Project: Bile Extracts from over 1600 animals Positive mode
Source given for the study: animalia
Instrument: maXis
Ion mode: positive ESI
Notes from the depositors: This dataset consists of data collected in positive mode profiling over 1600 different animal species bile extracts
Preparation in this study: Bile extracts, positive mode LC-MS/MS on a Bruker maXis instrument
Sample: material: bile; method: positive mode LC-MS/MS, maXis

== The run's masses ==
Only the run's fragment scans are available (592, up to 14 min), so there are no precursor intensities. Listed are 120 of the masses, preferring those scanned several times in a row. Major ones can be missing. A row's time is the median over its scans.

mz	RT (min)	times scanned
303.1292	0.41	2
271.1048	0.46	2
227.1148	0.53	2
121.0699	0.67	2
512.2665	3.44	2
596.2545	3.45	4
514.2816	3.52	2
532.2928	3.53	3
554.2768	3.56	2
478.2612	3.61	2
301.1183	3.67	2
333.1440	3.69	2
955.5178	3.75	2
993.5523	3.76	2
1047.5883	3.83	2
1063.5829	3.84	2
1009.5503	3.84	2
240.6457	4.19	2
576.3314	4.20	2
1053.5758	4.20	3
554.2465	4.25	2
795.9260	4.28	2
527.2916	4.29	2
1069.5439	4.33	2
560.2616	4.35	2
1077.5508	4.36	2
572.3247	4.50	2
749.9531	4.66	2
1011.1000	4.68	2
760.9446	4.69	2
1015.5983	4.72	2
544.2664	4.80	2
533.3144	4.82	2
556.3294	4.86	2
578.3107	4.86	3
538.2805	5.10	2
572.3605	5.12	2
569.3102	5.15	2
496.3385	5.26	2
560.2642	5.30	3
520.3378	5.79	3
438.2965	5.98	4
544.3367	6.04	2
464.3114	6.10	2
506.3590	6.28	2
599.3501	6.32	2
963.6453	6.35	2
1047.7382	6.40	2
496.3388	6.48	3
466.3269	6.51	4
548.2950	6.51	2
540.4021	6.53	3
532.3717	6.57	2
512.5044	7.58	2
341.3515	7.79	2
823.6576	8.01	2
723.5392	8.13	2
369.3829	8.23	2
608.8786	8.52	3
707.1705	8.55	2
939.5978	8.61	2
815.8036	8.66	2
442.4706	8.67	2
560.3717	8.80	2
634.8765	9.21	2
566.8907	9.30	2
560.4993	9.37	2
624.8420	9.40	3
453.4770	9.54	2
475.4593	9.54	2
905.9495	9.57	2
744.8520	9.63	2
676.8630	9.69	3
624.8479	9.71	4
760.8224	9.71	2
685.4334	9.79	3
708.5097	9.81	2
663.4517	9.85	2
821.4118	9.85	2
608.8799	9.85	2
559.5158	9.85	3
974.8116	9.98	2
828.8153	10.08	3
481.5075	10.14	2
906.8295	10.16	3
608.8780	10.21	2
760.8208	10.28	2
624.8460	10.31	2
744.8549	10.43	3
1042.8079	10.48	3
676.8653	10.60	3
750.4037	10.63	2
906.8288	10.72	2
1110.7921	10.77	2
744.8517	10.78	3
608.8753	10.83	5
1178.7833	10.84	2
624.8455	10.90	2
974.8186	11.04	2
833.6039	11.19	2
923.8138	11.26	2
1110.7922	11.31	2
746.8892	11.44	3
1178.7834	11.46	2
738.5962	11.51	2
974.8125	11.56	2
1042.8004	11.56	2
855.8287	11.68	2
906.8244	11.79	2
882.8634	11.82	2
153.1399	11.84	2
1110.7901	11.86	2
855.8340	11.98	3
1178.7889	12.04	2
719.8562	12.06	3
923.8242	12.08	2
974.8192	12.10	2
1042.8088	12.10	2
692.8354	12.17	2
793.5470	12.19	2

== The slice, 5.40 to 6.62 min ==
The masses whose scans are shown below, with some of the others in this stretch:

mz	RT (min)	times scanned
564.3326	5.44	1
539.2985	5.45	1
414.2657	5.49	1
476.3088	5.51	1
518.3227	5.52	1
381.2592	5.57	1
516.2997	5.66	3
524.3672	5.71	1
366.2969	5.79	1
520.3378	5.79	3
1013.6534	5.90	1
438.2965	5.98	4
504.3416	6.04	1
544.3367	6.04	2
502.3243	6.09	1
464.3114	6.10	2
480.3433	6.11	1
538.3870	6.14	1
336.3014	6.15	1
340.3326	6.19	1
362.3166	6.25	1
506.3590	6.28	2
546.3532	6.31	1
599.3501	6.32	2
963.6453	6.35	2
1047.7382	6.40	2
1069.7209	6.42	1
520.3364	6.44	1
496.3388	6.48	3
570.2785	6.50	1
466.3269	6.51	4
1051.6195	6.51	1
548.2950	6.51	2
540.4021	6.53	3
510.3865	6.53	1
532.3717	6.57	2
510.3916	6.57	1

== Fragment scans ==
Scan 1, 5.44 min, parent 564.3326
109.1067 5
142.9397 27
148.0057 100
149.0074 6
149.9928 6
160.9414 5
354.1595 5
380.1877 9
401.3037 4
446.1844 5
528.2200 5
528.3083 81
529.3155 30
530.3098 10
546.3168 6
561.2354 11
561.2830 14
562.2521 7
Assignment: Ion formula C29H51NNaO6S+; adduct and structure open. A better scan would help confirm this.

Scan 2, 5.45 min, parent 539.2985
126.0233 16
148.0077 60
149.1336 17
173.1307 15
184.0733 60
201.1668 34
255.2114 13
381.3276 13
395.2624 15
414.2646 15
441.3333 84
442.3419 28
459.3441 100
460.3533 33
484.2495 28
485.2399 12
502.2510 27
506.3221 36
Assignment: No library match. Formula: undetermined. Mass differences fit SO3 to 459.3441. Low-mass fragments fit 149.1336 C11H17+.

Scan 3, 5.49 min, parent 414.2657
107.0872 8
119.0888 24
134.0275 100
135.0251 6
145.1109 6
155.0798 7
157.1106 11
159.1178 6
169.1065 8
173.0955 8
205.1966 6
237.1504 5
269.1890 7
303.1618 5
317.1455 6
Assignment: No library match. Candidate ion formulas, none certain: C22H40NO4S+, score 0.63. Top candidate: [M+H]+ of C22H39NO4S. If C22H40NO4S+: peaks explained: 303.1618 C15H27O4S+, 269.1890 C19H25O+, 237.1504 C14H21O3+, 205.1966 C15H25+, 173.0955 C12H13O+, 169.1065 C10H17S+, 159.1178 C12H15+, 134.0275 C4H8NO2S+, 119.0888 C6H15S+, 107.0872 C8H11+.

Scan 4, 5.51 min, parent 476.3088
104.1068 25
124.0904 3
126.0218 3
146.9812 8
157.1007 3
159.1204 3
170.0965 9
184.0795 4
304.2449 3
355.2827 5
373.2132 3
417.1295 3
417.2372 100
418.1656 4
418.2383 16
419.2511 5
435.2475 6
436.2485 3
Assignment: Tentatively the lipid LPC O-14:0 (C22H48NO6P, [M+Na]+). (p = 0.69).
Peaks:
  419.2511 = C19H41NaO6P+ loss of C3H7N
  417.2372 = C19H39NaO6P+ loss of C3H9N
  146.9812 = C2H5NaO4P+
  104.1068 = C5H14NO+

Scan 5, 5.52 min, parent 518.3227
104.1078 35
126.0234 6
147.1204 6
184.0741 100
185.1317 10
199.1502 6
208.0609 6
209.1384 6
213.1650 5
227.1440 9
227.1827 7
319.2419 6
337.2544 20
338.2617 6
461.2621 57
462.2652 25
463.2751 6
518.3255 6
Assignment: Probably LPC 18:3, C26H48NO7P, as [M+H]+. (p = 0.78).
Peaks:
  518.3255 = C26H49NO7P+ precursor
  227.1827 = C17H23+
  213.1650 = C16H21+
  208.0609 = C10H10NO4+
  199.1502 = C15H19+
  185.1317 = C14H17+
  184.0741 = C5H15NO4P+
  104.1078 = C5H14NO+

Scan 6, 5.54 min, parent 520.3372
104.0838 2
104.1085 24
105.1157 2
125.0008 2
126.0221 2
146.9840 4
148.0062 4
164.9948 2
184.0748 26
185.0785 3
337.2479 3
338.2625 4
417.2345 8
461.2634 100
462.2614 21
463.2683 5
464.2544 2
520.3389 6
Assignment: Ion formula C24H52NNaO7P+; adduct and structure open. (p = 1.00). Likely class: Glycerophospholipids.
Peaks:
  520.3389 = C24H52NNaO7P+ precursor
  462.2614 = C20H42NNaO7P+ loss of C4H10
  461.2634 = C21H43NaO7P+ loss of C3H9N
  104.1085 = C5H14NO+

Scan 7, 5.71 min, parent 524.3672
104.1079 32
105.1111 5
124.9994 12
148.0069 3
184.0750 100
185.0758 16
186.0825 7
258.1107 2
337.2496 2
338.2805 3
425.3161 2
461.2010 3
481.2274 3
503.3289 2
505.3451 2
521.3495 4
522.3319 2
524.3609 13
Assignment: Fragments are those of a lysophosphatidylcholine. Mass fits LPC 18:0, C26H54NO7P, as [M+H]+.
Peaks:
  124.9994 = C2H6O4P+
  104.1079 = C5H14NO+

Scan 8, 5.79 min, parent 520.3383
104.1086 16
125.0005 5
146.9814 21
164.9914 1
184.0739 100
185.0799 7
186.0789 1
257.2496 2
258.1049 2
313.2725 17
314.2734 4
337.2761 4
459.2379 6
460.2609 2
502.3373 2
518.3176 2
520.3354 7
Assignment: Tentatively the lipid LPC 18:2 (C26H50NO7P, [M+H]+). (p = 0.54).
Peaks:
  337.2761 = C21H37O3+
  313.2725 = C19H37O3+
  184.0739 = C5H15NO4P+
  125.0005 = C2H6O4P+
  104.1086 = C5H14NO+

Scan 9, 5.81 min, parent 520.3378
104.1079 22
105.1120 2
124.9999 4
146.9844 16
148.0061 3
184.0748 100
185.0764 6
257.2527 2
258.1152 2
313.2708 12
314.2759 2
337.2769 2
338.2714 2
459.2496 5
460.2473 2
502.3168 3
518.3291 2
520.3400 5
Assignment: Tentatively the lipid LPC 18:2 (C26H50NO7P, [M+H]+). (p = 0.54).
Peaks:
  520.3400 = C26H51NO7P+ precursor
  146.9844 = C4H4O4P+
  124.9999 = C2H6O4P+
  104.1079 = C5H14NO+

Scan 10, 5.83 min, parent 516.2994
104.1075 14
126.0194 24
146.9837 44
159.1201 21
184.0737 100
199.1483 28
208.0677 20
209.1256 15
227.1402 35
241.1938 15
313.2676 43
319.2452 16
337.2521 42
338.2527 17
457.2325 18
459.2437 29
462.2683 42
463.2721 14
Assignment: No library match. Formula: undetermined. Mass differences fit 3 H2O to 462.2683, C3H9N to 457.2325. Low-mass fragments fit 126.0194 C5H4NO3+, 104.1075 C5H14NO+.

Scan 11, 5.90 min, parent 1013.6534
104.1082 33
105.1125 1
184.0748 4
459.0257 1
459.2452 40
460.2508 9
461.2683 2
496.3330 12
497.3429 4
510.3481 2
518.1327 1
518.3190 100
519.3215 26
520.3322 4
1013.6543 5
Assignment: Ion formula C48H100N2NaO14P2+; adduct and structure open. (p = 0.99). Likely class: Glycerophospholipids.
Peaks:
  1013.6543 = C48H100N2NaO14P2+ precursor
  104.1082 = C5H14NO+

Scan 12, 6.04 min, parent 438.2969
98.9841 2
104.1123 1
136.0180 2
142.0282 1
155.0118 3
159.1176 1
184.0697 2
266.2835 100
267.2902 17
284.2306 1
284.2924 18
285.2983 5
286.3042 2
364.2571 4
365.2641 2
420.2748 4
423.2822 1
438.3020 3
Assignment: Probably LPE O-16:1, C21H44NO6P, as [M+H]+. A better scan would help confirm this. (p = 0.87).
Peaks:
  438.3020 = C21H45NO6P+ precursor
  266.2835 = C18H36N+

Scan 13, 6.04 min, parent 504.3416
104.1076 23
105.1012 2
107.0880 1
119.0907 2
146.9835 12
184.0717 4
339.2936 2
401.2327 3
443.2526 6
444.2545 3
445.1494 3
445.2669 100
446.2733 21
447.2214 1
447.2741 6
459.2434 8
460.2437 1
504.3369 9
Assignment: Tentatively the lipid LPC O-16:0 (C24H52NO6P, [M+Na]+). (p = 0.61).
Peaks:
  445.2669 = C21H43NaO6P+ loss of C3H9N
  104.1076 = C5H14NO+

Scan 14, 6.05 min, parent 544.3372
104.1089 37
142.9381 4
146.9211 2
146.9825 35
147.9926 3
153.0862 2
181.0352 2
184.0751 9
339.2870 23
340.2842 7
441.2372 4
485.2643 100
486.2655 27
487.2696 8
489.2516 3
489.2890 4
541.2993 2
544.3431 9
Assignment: Ion C26H52NNaO7P+, likely [M+Na]+ of C26H52NO7P; structure open. (p = 0.91).
Peaks:
  544.3431 = C26H52NNaO7P+ precursor
  485.2643 = C23H43NaO7P+ loss of C3H9N
  339.2870 = C19H40NaO3+
  146.9825 = C2H5NaO4P+
  104.1089 = C5H14NO+

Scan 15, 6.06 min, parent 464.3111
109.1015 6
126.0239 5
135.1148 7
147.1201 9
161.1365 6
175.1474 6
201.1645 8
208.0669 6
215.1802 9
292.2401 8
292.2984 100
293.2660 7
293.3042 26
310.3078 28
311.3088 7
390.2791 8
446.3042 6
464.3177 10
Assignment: Probably LPE O-18:2, C23H46NO6P, as [M+H]+. (p = 0.76).
Peaks:
  464.3177 = C23H47NO6P+ precursor
  446.3042 = C23H45NO5P+ loss of H2O
  390.2791 = C20H41NO4P+ loss of C3H6O2
  292.2984 = C20H38N+
  215.1802 = C16H23+
  201.1645 = C15H21+
  175.1474 = C13H19+
  109.1015 = C8H13+

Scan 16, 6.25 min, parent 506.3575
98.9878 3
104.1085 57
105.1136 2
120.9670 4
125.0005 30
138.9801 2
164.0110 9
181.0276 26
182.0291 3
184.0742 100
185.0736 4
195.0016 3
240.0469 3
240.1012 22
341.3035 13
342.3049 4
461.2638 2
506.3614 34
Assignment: [M+H]+ of LPC O-18:2, C26H52NO6P. (p = 0.93).
Peaks:
  506.3614 = C26H53NO6P+ precursor
  341.3035 = C21H41O3+
  184.0742 = C5H15NO4P+
  164.0110 = C4H7NO4P+
  125.0005 = C2H6O4P+
  104.1085 = C5H14NO+

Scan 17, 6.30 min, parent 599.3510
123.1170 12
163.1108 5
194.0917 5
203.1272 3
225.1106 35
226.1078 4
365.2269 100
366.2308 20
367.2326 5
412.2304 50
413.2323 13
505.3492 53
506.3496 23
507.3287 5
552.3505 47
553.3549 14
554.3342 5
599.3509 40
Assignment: Best ion formula, uncertain: C33H52NaO8+. A better scan would help confirm this.

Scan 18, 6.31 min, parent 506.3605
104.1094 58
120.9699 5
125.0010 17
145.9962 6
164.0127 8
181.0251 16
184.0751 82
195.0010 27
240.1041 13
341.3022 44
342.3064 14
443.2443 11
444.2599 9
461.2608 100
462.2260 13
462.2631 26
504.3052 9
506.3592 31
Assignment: Ion C26H53NO6P+, likely [M+H]+ of C26H52NO6P; structure open.

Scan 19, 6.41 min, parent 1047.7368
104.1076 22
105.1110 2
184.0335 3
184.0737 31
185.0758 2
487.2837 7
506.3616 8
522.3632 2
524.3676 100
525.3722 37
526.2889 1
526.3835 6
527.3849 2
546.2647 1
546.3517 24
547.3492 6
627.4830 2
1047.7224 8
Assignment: Ion formula C52H109N2O14P2+; adduct and structure open. Much of the strong signal is not assigned to this ion.

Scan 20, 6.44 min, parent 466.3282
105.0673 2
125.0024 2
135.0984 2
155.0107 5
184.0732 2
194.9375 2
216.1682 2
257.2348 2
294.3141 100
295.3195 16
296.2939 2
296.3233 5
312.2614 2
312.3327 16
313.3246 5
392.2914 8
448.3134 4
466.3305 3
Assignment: Tentatively the lipid LPE O-18:1 (C23H48NO6P, [M+H]+). A better scan would help confirm this. (p = 0.55).
Peaks:
  466.3305 = C23H49NO6P+ precursor
  392.2914 = C20H43NO4P+ loss of C3H6O2
  294.3141 = C20H40N+
  155.0107 = C3H8O5P+

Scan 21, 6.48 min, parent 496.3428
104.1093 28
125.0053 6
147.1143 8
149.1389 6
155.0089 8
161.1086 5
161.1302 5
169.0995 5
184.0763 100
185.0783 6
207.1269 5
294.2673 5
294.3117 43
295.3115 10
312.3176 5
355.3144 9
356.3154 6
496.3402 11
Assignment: Best ion formula, uncertain: C24H51NO7P+. (p = 0.66).
Peaks:
  496.3402 = C24H51NO7P+ precursor
  356.3154 = C21H42NO3+
  184.0763 = C12H10NO+
  169.0995 = C6H18O3P+

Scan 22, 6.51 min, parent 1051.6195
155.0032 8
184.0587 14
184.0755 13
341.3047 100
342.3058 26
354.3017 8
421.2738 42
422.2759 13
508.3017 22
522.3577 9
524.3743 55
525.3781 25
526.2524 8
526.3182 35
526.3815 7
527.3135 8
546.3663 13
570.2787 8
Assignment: Ion formula C48H97N2O18P2+; adduct and structure open. (p = 0.93).
Peaks:
  354.3017 = C21H40NO3+
  341.3047 = C21H41O3+
  155.0032 = C3H9O3P2+

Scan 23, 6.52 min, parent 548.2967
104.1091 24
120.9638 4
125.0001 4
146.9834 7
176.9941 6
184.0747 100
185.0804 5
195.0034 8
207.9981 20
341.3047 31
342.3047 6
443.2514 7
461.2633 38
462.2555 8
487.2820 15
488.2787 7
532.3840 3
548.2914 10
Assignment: Best ion formula, uncertain: C24H48NNaO9P+. (p = 0.58).
Peaks:
  487.2820 = C23H45NaO7P+ loss of CH3NO2
  461.2633 = C21H43NaO7P+ loss of C3H5NO2
  342.3047 = C20H40NO3+
  341.3047 = C21H41O3+
  207.9981 = C3H8NNaO6P+
  195.0034 = C3H9NaO6P+
  104.1091 = C5H14NO+

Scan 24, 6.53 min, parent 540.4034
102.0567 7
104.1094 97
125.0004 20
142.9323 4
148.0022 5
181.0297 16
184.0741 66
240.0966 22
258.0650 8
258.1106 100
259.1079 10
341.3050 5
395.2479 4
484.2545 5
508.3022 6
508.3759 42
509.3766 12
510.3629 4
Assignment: Best ion formula, uncertain: C27H59NO7P+. A better scan would help confirm this. (p = 0.89).
Peaks:
  510.3629 = C25H53NO7P+ loss of C2H6
  508.3759 = C26H55NO6P+ loss of CH4O
  341.3050 = C21H41O3+
  259.1079 = C12H20O4P+
  258.1106 = C8H21NO6P+
  184.0741 = C5H15NO4P+
  125.0004 = C2H6O4P+
  102.0567 = C4H8NO2+

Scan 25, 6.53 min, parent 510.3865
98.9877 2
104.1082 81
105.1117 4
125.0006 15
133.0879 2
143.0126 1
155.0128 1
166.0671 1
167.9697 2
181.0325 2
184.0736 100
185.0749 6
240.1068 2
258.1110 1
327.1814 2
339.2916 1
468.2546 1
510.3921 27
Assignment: Probably LPC O-18:0, C26H56NO6P, as [M+H]+. (p = 0.76).
Peaks:
  510.3921 = C26H57NO6P+ precursor
  184.0736 = C5H15NO4P+
  125.0006 = C2H6O4P+
  104.1082 = C5H14NO+

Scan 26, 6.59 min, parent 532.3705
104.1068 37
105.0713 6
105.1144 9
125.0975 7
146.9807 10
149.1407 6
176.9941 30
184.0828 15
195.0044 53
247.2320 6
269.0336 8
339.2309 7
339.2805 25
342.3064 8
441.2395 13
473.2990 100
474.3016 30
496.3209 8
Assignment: Comes out with scan 25, and the two masses fit one molecule, C26H56NO6P, as [M+H]+ there and [M+Na]+ here. Tentatively the lipid LPC O-18:0 (C26H56NO6P, [M+Na]+). (p = 0.52).
Peaks:
  473.2990 = C23H47NaO6P+ loss of C3H9N
  339.2309 = C16H36O5P+
  125.0975 = C8H13O+
  105.0713 = C8H9+
  104.1068 = C5H14NO+

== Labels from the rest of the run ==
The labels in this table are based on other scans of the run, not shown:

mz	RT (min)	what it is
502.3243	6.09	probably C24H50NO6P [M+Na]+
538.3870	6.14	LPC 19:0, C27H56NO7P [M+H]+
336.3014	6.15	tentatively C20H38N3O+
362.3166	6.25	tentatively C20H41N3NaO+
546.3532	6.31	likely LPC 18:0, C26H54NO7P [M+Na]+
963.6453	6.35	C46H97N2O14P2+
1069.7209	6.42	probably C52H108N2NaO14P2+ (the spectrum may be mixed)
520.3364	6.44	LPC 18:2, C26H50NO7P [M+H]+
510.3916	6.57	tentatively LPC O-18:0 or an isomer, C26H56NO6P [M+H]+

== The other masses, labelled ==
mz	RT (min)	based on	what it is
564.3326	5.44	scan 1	probably C29H51NNaO6S+
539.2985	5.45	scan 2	not assigned
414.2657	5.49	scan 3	not assigned
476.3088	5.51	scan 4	tentatively LPC O-14:0, C22H48NO6P [M+Na]+
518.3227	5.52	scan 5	likely LPC 18:3, C26H48NO7P [M+H]+
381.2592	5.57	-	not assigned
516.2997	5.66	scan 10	not assigned
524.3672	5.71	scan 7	LPC 18:0, C26H54NO7P [M+H]+
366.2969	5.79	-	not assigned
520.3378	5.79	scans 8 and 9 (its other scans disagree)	tentatively LPC 18:2, C26H50NO7P [M+H]+
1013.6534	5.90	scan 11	C48H100N2NaO14P2+
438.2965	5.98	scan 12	likely LPE O-16:1, C21H44NO6P [M+H]+
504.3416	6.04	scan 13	tentatively LPC O-16:0, C24H52NO6P [M+Na]+
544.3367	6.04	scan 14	probably C26H52NO7P [M+Na]+
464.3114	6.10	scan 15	likely LPE O-18:2, C23H46NO6P [M+H]+
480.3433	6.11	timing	probably [M+H]+ of the molecule that gives 502.3243 (C24H50NO6P)
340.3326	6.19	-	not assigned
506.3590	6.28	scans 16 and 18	LPC O-18:2, C26H52NO6P [M+H]+
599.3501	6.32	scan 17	tentatively C33H52NaO8+
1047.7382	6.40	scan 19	probably C52H109N2O14P2+ (the spectrum may be mixed)
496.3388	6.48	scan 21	tentatively C24H51NO7P+
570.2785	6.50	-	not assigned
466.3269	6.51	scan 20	tentatively LPE O-18:1, C23H48NO6P [M+H]+
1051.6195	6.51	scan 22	C48H97N2O18P2+
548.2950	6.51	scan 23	tentatively C24H48NNaO9P+
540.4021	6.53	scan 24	tentatively C27H59NO7P+
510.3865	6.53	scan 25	likely LPC O-18:0, C26H56NO6P [M+H]+
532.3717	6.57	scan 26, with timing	probably [M+Na]+ of the molecule that gives 510.3865 (likely LPC O-18:0)

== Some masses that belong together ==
- At 6.09 min, 2 masses probably come from one molecule, C24H50NO6P: 502.3243 [M+Na]+ and 480.3433 [M+H]+.
- At 6.53 min, 2 masses probably come from one molecule, likely LPC O-18:0 (C26H56NO6P): 510.3865 [M+H]+ and 532.3717 [M+Na]+.